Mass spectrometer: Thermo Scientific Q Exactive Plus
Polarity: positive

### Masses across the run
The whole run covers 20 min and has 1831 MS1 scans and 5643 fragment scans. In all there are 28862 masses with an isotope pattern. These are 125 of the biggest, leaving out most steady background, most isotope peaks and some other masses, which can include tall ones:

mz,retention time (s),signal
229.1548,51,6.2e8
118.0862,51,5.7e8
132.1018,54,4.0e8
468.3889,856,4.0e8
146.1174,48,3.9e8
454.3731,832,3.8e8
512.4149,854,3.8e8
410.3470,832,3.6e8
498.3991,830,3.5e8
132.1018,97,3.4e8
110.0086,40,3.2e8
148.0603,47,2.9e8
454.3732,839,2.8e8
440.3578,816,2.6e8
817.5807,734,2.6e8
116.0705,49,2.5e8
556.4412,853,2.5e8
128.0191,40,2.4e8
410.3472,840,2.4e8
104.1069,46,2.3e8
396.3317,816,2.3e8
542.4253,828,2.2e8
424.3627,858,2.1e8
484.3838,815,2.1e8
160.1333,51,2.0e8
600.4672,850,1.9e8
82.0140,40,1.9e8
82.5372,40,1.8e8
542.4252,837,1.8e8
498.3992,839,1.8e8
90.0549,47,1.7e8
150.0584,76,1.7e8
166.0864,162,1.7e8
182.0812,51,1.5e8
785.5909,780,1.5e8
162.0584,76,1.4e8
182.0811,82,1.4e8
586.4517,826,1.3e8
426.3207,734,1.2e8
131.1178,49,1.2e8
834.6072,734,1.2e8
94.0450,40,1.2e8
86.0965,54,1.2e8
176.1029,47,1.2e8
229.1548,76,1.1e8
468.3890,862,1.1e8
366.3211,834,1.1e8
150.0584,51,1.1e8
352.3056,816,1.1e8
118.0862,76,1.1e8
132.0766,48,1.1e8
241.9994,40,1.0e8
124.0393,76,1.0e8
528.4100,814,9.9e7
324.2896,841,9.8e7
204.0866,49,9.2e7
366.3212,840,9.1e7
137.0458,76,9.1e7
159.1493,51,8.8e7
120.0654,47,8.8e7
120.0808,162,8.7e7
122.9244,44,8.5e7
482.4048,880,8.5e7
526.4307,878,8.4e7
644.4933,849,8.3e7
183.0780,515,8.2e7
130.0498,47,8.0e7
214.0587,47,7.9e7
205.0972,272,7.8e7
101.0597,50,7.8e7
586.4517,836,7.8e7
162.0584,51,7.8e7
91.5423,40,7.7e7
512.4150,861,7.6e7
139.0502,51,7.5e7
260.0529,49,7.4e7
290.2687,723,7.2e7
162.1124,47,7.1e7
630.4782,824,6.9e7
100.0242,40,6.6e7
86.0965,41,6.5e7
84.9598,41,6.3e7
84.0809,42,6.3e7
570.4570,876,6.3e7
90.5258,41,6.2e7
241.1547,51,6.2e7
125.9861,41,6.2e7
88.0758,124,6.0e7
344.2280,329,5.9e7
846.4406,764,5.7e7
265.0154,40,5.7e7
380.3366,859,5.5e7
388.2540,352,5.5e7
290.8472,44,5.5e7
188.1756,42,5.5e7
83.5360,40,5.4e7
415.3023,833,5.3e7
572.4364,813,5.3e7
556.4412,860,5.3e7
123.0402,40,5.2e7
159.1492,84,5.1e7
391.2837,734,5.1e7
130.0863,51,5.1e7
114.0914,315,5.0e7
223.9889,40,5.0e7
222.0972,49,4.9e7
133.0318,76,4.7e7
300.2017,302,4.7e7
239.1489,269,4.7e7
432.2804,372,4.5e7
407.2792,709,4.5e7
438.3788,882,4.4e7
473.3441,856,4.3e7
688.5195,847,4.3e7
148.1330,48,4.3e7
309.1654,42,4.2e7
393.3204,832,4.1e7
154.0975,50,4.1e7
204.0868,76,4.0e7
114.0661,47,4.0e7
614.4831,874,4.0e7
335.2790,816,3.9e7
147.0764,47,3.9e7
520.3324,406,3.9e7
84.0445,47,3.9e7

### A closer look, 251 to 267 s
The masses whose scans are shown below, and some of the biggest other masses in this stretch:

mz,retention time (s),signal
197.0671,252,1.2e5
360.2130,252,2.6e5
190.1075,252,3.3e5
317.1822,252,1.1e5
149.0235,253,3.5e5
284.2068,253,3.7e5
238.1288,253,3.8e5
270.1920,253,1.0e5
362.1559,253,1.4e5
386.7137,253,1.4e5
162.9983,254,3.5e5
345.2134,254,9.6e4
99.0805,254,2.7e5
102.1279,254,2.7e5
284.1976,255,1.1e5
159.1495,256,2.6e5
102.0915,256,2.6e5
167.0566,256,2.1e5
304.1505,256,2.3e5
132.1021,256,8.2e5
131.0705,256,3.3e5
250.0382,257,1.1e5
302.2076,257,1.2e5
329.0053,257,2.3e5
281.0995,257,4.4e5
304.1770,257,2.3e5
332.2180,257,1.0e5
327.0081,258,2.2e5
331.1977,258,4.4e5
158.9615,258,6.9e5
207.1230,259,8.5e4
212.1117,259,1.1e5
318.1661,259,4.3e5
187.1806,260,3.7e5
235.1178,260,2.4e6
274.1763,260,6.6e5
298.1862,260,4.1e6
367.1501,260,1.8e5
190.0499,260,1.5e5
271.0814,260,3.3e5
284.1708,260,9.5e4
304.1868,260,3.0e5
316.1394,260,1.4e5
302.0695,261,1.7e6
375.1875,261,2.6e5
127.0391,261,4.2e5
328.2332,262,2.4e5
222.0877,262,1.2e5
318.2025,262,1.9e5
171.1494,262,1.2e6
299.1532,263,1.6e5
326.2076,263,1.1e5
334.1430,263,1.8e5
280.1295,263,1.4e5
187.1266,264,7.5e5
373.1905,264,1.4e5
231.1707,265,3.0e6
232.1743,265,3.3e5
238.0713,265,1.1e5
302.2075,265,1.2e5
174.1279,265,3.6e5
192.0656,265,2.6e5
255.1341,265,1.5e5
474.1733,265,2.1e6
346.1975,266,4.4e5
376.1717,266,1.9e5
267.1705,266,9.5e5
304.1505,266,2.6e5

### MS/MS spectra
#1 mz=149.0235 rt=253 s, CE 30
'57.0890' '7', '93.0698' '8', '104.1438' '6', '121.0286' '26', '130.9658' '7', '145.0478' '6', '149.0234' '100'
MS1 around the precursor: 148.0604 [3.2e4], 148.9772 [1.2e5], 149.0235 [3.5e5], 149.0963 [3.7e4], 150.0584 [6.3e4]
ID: Tentative composition C8H5O3+.

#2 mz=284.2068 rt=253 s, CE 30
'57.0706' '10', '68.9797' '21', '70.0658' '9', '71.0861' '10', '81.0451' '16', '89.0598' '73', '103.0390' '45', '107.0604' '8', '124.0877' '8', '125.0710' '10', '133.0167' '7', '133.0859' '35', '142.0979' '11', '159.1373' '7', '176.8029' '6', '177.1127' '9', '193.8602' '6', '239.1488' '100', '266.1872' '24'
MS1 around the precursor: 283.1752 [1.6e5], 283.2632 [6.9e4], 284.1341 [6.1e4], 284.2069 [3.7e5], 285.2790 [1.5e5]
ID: Likely formula C12H26O6 ([M+NH4]+, ion C12H30NO6+). Class: Organooxygen compounds. This scan alone may not settle the call.
Peak formulas, by exact mass:
- 239.1488: C10H23O6+ (C2H7N lost)
- 159.1373: C9H19O2+
- 103.0390: C4H7O3+
- 89.0598: C4H9O2+
- 71.0861: C5H11+
- 57.0706: C4H9+
Ranked candidates for C12H26O6 [M+NH4]+:
- 3,6,9,12,15-Pentaoxaheptadecan-1-ol, CCOCCOCCOCCOCCOCCO: 49%
- other: 51%

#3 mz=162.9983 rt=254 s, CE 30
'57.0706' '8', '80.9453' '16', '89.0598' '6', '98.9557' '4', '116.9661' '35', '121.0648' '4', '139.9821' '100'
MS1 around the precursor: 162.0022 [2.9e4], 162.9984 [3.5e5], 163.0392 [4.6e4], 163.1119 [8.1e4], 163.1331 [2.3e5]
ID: Reads as inorganic or metal-containing ion. The spectrum may be mixed.

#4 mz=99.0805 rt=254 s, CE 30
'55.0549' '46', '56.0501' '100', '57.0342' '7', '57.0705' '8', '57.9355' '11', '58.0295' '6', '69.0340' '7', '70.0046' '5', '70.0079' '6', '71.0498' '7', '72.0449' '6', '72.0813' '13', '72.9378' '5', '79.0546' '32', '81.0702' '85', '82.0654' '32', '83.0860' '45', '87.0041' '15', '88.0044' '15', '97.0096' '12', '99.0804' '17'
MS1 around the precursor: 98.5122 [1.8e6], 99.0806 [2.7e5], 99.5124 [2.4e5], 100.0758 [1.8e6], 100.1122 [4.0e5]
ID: Likely formula C6H10O ([M+H]+, ion C6H11O+). The spectrum may be mixed.

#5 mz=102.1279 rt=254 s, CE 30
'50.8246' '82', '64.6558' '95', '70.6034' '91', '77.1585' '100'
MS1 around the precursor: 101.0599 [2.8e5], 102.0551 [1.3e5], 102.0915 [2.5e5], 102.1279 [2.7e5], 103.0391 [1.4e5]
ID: Tentative composition C6H16N+. This scan alone may not settle the call. Much of the strong signal is not assigned to this ion. The spectrum may be mixed.

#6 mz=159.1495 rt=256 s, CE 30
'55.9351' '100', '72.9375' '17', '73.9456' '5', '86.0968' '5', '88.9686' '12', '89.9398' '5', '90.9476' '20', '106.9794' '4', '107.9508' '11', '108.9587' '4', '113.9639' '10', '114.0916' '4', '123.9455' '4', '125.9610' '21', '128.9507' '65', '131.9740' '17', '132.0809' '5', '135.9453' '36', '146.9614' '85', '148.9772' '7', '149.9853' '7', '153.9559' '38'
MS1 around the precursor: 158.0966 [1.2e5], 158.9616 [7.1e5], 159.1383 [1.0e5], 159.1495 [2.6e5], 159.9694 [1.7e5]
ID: Reads as inorganic or metal-containing ion. The spectrum may be mixed.

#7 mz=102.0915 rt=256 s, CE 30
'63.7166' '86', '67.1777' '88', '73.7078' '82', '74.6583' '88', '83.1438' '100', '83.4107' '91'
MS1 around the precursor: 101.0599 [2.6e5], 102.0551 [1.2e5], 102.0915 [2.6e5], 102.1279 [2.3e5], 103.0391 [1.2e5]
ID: Tentative composition C5H12NO+. Possibly formed in the source. Much of the strong signal is not assigned to this ion. The spectrum may be mixed.

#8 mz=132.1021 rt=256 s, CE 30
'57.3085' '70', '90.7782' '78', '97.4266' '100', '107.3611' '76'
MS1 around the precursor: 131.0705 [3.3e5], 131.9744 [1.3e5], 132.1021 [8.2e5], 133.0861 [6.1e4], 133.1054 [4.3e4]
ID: Ion formula C6H14NO2+; adduct and structure open. This scan alone may not settle the call. Much of the strong signal is not assigned to this ion.

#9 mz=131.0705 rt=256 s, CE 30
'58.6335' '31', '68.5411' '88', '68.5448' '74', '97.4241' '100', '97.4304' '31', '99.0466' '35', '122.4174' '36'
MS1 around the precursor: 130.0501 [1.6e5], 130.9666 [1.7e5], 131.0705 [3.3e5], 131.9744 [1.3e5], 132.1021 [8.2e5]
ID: Tentative composition C6H11O3+. This scan alone may not settle the call. Much of the strong signal is not assigned to this ion.

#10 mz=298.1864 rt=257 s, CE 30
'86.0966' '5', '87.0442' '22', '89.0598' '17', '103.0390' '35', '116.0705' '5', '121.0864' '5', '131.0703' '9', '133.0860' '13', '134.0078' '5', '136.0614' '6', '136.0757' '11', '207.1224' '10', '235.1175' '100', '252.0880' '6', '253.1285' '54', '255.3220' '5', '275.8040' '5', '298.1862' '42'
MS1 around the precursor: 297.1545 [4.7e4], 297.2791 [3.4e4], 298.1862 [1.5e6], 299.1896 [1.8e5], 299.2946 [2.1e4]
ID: Likely formula C12H24O7 ([M+NH4]+, ion C12H28NO7+).
Peak formulas, by exact mass:
- 298.1862: C12H28NO7+ precursor
- 253.1285: C10H21O7+ (C2H7N lost)
- 235.1175: C10H19O6+
- 207.1224: C9H19O5+ (C3H9NO2 lost)
- 131.0703: C6H11O3+
- 121.0864: C5H13O3+
- 103.0390: C4H7O3+
- 89.0598: C4H9O2+
- 87.0442: C4H7O2+

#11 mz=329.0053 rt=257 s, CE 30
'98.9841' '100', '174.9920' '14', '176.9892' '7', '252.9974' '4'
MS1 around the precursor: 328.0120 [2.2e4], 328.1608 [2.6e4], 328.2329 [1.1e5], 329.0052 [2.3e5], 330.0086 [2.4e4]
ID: Tentative composition C9H19Cl3O4P+. The selected precursor is its M+2 isotope peak.

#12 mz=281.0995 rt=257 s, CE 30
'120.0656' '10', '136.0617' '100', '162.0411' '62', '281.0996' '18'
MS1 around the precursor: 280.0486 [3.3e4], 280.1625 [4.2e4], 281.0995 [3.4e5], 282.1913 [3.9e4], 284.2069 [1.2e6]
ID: Tentatively 3-hydroxy-2-(7H-purin-6-ylcarbamoylamino)butanoic acid, CC(O)C(NC(=O)Nc1ncnc2nc[nH]c12)C(=O)O (C10H12N6O4, [M+H]+).
Peak formulas, by exact mass:
- 281.0996: C10H13N6O4+ precursor
- 162.0411: C6H4N5O+
- 136.0617: C5H6N5+
- 120.0656: C4H10NO3+
Ranked candidates for C10H12N6O4 [M+H]+:
- 3-hydroxy-2-(7H-purin-6-ylcarbamoylamino)butanoic acid, CC(O)C(NC(=O)Nc1ncnc2nc[nH]c12)C(=O)O: 66%
- other: 34%

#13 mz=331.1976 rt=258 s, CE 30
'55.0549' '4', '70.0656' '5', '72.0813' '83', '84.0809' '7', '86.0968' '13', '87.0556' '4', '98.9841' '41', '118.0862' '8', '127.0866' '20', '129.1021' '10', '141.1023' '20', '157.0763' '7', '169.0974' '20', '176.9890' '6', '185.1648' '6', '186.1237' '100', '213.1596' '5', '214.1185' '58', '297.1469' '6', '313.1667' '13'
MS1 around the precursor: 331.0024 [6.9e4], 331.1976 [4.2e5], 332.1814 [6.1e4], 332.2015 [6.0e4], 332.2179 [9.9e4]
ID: [M+H]+ of C14H26N4O5; a weak lead is Asn-Val-Val, CC(C)C(NC(=O)C(NC(=O)C(N)CC(N)=O)C(C)C)C(=O)O or something close to it. Class: Polypeptides.
Peak formulas, by exact mass:
- 214.1185: C9H16N3O3+
- 213.1596: C11H21N2O2+
- 186.1237: C8H16N3O2+
- 185.1648: C10H21N2O+
- 169.0974: C8H13N2O2+
- 157.0763: C10H9N2+
- 141.1023: C7H13N2O+
- 129.1021: C6H13N2O+
- 127.0866: C6H11N2O+
- 118.0862: C5H12NO2+
- 87.0556: C3H7N2O+
- 86.0968: C5H12N+
- 84.0809: C5H10N+
- 72.0813: C4H10N+
- 70.0656: C4H8N+
- 55.0549: C4H7+

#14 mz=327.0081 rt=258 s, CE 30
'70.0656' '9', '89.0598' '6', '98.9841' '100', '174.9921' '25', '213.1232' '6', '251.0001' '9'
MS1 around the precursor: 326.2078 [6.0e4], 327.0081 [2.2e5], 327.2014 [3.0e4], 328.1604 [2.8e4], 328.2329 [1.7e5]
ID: Tentative composition C9H19Cl3O4P+. This scan alone may not settle the call.
Ranked candidates for C9H18Cl3O4P [M+H]+:
- Tris(2-chloropropyl) phosphate, CC(Cl)COP(=O)(OCC(C)Cl)OCC(C)Cl: 28%
- Tris(1-chloro-2-propyl)phosphate, CC(CCl)OP(=O)(OC(C)CCl)OC(C)CCl: 12%
- bis(1-chloropropan-2-yl) 2-chloropropyl phosphate, CC(Cl)COP(=O)(OC(C)CCl)OC(C)CCl: 4%
- 1-chloropropan-2-yl bis(2-chloropropyl) phosphate, CC(Cl)COP(=O)(OCC(C)Cl)OC(C)CCl: 3%
- Tris(3-chloropropyl) phosphate, O=P(OCCCCl)(OCCCCl)OCCCCl: 3%
- other: 50%

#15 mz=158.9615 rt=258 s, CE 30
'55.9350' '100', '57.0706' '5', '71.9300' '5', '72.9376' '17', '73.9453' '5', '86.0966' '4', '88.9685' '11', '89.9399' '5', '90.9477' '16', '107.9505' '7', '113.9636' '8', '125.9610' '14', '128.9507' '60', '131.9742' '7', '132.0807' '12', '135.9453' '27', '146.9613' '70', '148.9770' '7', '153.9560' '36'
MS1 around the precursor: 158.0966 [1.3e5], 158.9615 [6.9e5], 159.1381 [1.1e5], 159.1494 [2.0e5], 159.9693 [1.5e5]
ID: Reads as salt cluster ion.

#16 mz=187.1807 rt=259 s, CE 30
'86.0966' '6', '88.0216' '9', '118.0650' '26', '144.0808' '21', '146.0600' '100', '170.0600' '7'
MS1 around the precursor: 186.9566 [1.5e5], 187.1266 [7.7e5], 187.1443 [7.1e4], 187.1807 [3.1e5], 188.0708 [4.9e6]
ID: Likely formula C10H22N2O ([M+H]+, ion C10H23N2O+). Much of the strong signal is not assigned to this ion. The spectrum may be mixed.

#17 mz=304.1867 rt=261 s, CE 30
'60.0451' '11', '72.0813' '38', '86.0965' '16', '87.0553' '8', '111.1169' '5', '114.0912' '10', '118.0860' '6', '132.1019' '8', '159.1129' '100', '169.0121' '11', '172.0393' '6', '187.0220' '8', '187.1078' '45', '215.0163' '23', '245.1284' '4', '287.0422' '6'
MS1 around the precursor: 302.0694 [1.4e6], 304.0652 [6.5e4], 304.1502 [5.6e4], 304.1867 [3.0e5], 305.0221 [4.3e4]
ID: [M+H]+ of C13H25N3O5; a weak lead is Ser-Val-Val, CC(C)C(NC(=O)C(NC(=O)C(N)CO)C(C)C)C(=O)O or something close to it.
Peak formulas, by exact mass:
- 187.1078: C8H15N2O3+
- 159.1129: C7H15N2O2+
- 132.1019: C6H14NO2+
- 118.0860: C5H12NO2+
- 114.0912: C6H12NO+
- 111.1169: C8H15+
- 87.0553: C3H7N2O+
- 86.0965: C5H12N+
- 72.0813: C4H10N+
- 60.0451: C2H6NO+

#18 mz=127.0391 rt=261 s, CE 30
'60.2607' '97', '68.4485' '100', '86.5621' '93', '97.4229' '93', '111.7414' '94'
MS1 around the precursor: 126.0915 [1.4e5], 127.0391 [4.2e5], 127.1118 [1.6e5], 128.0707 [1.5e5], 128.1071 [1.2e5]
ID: Tentative composition C6H7O3+. This ion alone may not settle the call. Much of the strong signal is not assigned to this ion.

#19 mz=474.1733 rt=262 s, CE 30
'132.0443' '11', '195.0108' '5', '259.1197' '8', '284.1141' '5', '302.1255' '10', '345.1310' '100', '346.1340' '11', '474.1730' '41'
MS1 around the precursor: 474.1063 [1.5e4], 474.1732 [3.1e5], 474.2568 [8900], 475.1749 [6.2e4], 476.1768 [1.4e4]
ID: Tentatively Folinic acid, Nc1nc(=O)c2c([nH]1)NCC(CNc1ccc(C(=O)NC(CCC(=O)O)C(=O)O)cc1)N2C=O (C20H23N7O7, [M+H]+). Class: Carboxylic acids and derivatives.
Peak formulas, by exact mass:
- 474.1730: C20H24N7O7+ precursor
- 345.1310: C15H17N6O4+
- 302.1255: C14H16N5O3+
- 259.1197: C13H15N4O2+
- 132.0443: C8H6NO+
Ranked candidates for C20H23N7O7 [M+H]+:
- Folinic acid, Nc1nc(=O)c2c([nH]1)NCC(CNc1ccc(C(=O)NC(CCC(=O)O)C(=O)O)cc1)N2C=O: 57%
- CN1C(=O)c2nc(N)nc(=O)n2CC1CNc1ccc(C(=O)NC(CCC(=O)O)C(=O)O)cc1: 15%
- 10-Formyltetrahydrofolate, Nc1nc2c(c(=O)[nH]1)NC(CN(C=O)c1ccc(C(=O)NC(CCC(=O)O)C(=O)O)cc1)CN2: 5%
- Nc1nc(O)c2c(n1)NC(CNc1ccc(C(=O)NC(CCC(=O)O)C(=O)O)cc1)CN2C=O: 5%
- other: 18%

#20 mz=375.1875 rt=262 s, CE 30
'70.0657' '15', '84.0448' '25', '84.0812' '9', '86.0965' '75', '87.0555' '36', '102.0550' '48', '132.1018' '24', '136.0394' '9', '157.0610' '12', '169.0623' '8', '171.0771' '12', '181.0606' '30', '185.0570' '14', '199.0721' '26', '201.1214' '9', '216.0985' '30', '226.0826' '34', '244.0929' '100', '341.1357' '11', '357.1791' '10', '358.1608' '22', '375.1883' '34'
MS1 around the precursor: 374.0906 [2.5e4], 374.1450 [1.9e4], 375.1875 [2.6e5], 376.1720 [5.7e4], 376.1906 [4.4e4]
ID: [M+H]+ of C15H26N4O7; a weak lead is Asn-Glu-Ile, CCC(C)C(NC(=O)C(CCC(=O)O)NC(=O)C(N)CC(N)=O)C(=O)O or something close to it.
Peak formulas, by exact mass:
- 375.1883: C15H27N4O7+ precursor
- 358.1608: C15H24N3O7+ (NH3 lost)
- 244.0929: C9H14N3O5+
- 226.0826: C9H12N3O4+
- 216.0985: C8H14N3O4+
- 199.0721: C8H11N2O4+
- 181.0606: C8H9N2O3+
- 171.0771: C7H11N2O3+
- 157.0610: C6H9N2O3+
- 136.0394: C7H6NO2+
- 132.1018: C6H14NO2+
- 102.0550: C4H8NO2+
- 87.0555: C3H7N2O+
- 86.0965: C5H12N+
- 84.0812: C5H10N+
- 84.0448: C4H6NO+
- 70.0657: C4H8N+
Ranked candidates for C15H26N4O7 [M+H]+:
- Asn-Glu-Ile, CCC(C)C(NC(=O)C(CCC(=O)O)NC(=O)C(N)CC(N)=O)C(=O)O: 34%
- Asn-Glu-Leu, CC(C)CC(NC(=O)C(CCC(=O)O)NC(=O)C(N)CC(N)=O)C(=O)O: 3%
- other: 63%

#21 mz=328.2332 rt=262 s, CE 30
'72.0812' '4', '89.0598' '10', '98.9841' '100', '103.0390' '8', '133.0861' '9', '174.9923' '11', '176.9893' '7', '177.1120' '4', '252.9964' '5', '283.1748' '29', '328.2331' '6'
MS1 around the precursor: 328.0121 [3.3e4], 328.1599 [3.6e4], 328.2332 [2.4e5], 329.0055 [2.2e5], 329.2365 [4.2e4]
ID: Tentative composition C14H34NO7+. This spectrum alone may not be enough to confirm it. Much of the strong signal is not assigned to this ion.

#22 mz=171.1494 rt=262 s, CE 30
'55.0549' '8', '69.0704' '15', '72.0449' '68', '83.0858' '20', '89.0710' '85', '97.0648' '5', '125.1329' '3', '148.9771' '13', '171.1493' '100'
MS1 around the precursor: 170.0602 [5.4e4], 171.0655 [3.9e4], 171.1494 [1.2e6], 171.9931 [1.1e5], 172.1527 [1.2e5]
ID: Likely formula C9H18N2O ([M+H]+, ion C9H19N2O+).
Peak formulas, by exact mass:
- 171.1493: C9H19N2O+ precursor
- 97.0648: C6H9O+ (C3H10N2 lost)
- 89.0710: C3H9N2O+ (C6H10 lost)
- 83.0858: C6H11+ (C3H8N2O lost)
- 72.0449: C3H6NO+ (C6H13N lost)
- 69.0704: C5H9+
- 55.0549: C4H7+
Ranked candidates for C9H18N2O [M+H]+:
- 3-Cyclohexyl-1,1-dimethylurea, CN(C)C(=O)NC1CCCCC1: 28%
- other: 72%

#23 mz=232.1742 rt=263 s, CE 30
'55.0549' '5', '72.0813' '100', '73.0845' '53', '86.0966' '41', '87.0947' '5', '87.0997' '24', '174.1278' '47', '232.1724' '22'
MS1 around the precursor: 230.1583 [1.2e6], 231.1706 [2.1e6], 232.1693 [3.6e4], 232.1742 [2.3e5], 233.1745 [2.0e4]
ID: Likely formula C11H22N2O3 ([M+H]+, ion C11H23N2O3+). Class: Carboxylic acids and derivatives. The selected precursor is its M+1 isotope peak.

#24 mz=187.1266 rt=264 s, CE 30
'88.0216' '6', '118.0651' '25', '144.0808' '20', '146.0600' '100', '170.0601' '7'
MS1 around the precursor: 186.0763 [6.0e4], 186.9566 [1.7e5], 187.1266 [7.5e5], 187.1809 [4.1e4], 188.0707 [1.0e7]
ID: Tentative composition C9H19N2S+. This spectrum alone may not be enough to confirm it. Much of the strong signal is not assigned to this ion.

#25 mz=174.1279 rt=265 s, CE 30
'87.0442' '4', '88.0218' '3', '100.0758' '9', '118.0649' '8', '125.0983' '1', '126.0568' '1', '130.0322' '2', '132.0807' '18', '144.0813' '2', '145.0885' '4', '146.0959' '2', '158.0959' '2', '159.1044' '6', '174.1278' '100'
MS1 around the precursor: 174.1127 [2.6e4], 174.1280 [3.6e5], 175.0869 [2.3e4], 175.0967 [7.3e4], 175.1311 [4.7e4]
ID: Tentatively 2,2,4-Trimethyl-1,2-dihydroquinoline, CC1=CC(C)(C)Nc2ccccc21 (C12H15N, [M+H]+). Class: Quinolines and derivatives.
Peak formulas, by exact mass:
- 174.1278: C12H16N+ precursor
- 159.1044: C11H13N+•
- 158.0959: C11H12N+ (CH4 lost)
- 146.0959: C10H12N+ (C2H4 lost)
- 145.0885: C10H11N+•
- 144.0813: C10H10N+ (C2H6 lost)
- 132.0807: C9H10N+ (C3H6 lost)
- 118.0649: C8H8N+ (C4H8 lost)
Ranked candidates for C12H15N [M+H]+:
- 2,2,4-Trimethyl-1,2-dihydroquinoline, CC1=CC(C)(C)Nc2ccccc21: 64%
- other: 36%

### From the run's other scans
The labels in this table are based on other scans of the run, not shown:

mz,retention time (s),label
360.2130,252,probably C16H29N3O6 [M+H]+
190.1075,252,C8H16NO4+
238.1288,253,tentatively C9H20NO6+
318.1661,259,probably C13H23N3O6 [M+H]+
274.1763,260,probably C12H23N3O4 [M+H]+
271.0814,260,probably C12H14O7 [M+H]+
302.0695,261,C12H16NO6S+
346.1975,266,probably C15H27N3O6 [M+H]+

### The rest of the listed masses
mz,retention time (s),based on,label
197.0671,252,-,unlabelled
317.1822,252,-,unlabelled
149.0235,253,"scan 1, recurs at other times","tentatively C8H5O3+ (perhaps background, or a peak's tail)"
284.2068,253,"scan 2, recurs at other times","probably C12H26O6 [M+NH4]+ (perhaps background, or a peak's tail)"
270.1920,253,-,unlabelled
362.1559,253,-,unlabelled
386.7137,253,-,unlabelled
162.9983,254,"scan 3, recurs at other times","probably an inorganic or metal-containing ion (perhaps background, or a peak's tail)"
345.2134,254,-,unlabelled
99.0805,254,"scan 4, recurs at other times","probably C6H10O [M+H]+ (the spectrum may be mixed) (perhaps background, or a peak's tail)"
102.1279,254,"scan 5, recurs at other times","tentatively C6H16N+ (the spectrum may be mixed) (perhaps background, or a peak's tail)"
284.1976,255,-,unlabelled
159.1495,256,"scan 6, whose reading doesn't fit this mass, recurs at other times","unlabelled (perhaps background, or a peak's tail)"
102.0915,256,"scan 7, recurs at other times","tentatively C5H12NO+ (the spectrum may be mixed) (perhaps background, or a peak's tail)"
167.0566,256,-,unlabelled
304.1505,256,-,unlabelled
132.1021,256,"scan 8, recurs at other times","probably C6H14NO2+ (the spectrum may be mixed) (perhaps background, or a peak's tail)"
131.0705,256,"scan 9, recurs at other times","tentatively C6H11O3+ (the spectrum may be mixed) (perhaps background, or a peak's tail)"
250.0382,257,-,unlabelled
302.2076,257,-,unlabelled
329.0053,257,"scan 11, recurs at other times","perhaps an isotope peak of C9H19Cl3O4P+ (perhaps background, or a peak's tail)"
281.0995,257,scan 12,"tentatively 3-hydroxy-2-(7H-purin-6-ylcarbamoylamino)butanoic acid, C10H12N6O4 [M+H]+"
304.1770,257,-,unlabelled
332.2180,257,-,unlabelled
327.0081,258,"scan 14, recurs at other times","tentatively C9H19Cl3O4P+ (perhaps background, or a peak's tail)"
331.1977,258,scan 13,"tentatively Asn-Val-Val or an isomer, C14H26N4O5 [M+H]+"
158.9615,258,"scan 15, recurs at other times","probably a salt cluster ion (perhaps background, or a peak's tail)"
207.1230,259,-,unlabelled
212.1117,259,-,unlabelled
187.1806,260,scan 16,probably C10H22N2O [M+H]+ (the spectrum may be mixed)
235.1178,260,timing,probably an in-source fragment of the molecule that gives 298.1862 (C12H24O7)
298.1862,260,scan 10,probably C12H24O7 [M+NH4]+
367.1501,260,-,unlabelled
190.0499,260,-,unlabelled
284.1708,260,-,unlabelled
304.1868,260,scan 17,"tentatively Ser-Val-Val or an isomer, C13H25N3O5 [M+H]+"
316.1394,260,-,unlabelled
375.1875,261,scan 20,"tentatively Asn-Glu-Ile or an isomer, C15H26N4O7 [M+H]+"
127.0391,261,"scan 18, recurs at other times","tentatively C6H7O3+ (the spectrum may be mixed) (perhaps background, or a peak's tail)"
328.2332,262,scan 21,tentatively C14H34NO7+ (the spectrum may be mixed)
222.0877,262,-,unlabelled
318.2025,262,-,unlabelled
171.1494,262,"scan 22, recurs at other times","probably C9H18N2O [M+H]+ (perhaps background, or a peak's tail)"
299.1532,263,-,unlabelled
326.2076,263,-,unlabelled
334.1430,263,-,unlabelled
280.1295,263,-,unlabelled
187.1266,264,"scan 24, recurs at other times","tentatively C9H19N2S+ (the spectrum may be mixed) (perhaps background, or a peak's tail)"
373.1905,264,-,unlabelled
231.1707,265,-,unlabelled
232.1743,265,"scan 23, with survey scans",probably an isotope peak of 231.1707
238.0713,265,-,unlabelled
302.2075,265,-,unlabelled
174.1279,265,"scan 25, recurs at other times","tentatively 2,2,4-Trimethyl-1,2-dihydroquinoline, C12H15N [M+H]+, usually a lab contaminant (perhaps background, or a peak's tail)"
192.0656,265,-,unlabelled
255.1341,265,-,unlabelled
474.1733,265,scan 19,"tentatively Folinic acid, C20H23N7O7 [M+H]+"
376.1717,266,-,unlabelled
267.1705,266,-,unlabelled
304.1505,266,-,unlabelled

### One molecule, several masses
- At 260 s, 2 masses probably come from one molecule, C12H24O7: 298.1862 [M+NH4]+ and 235.1178 fragment.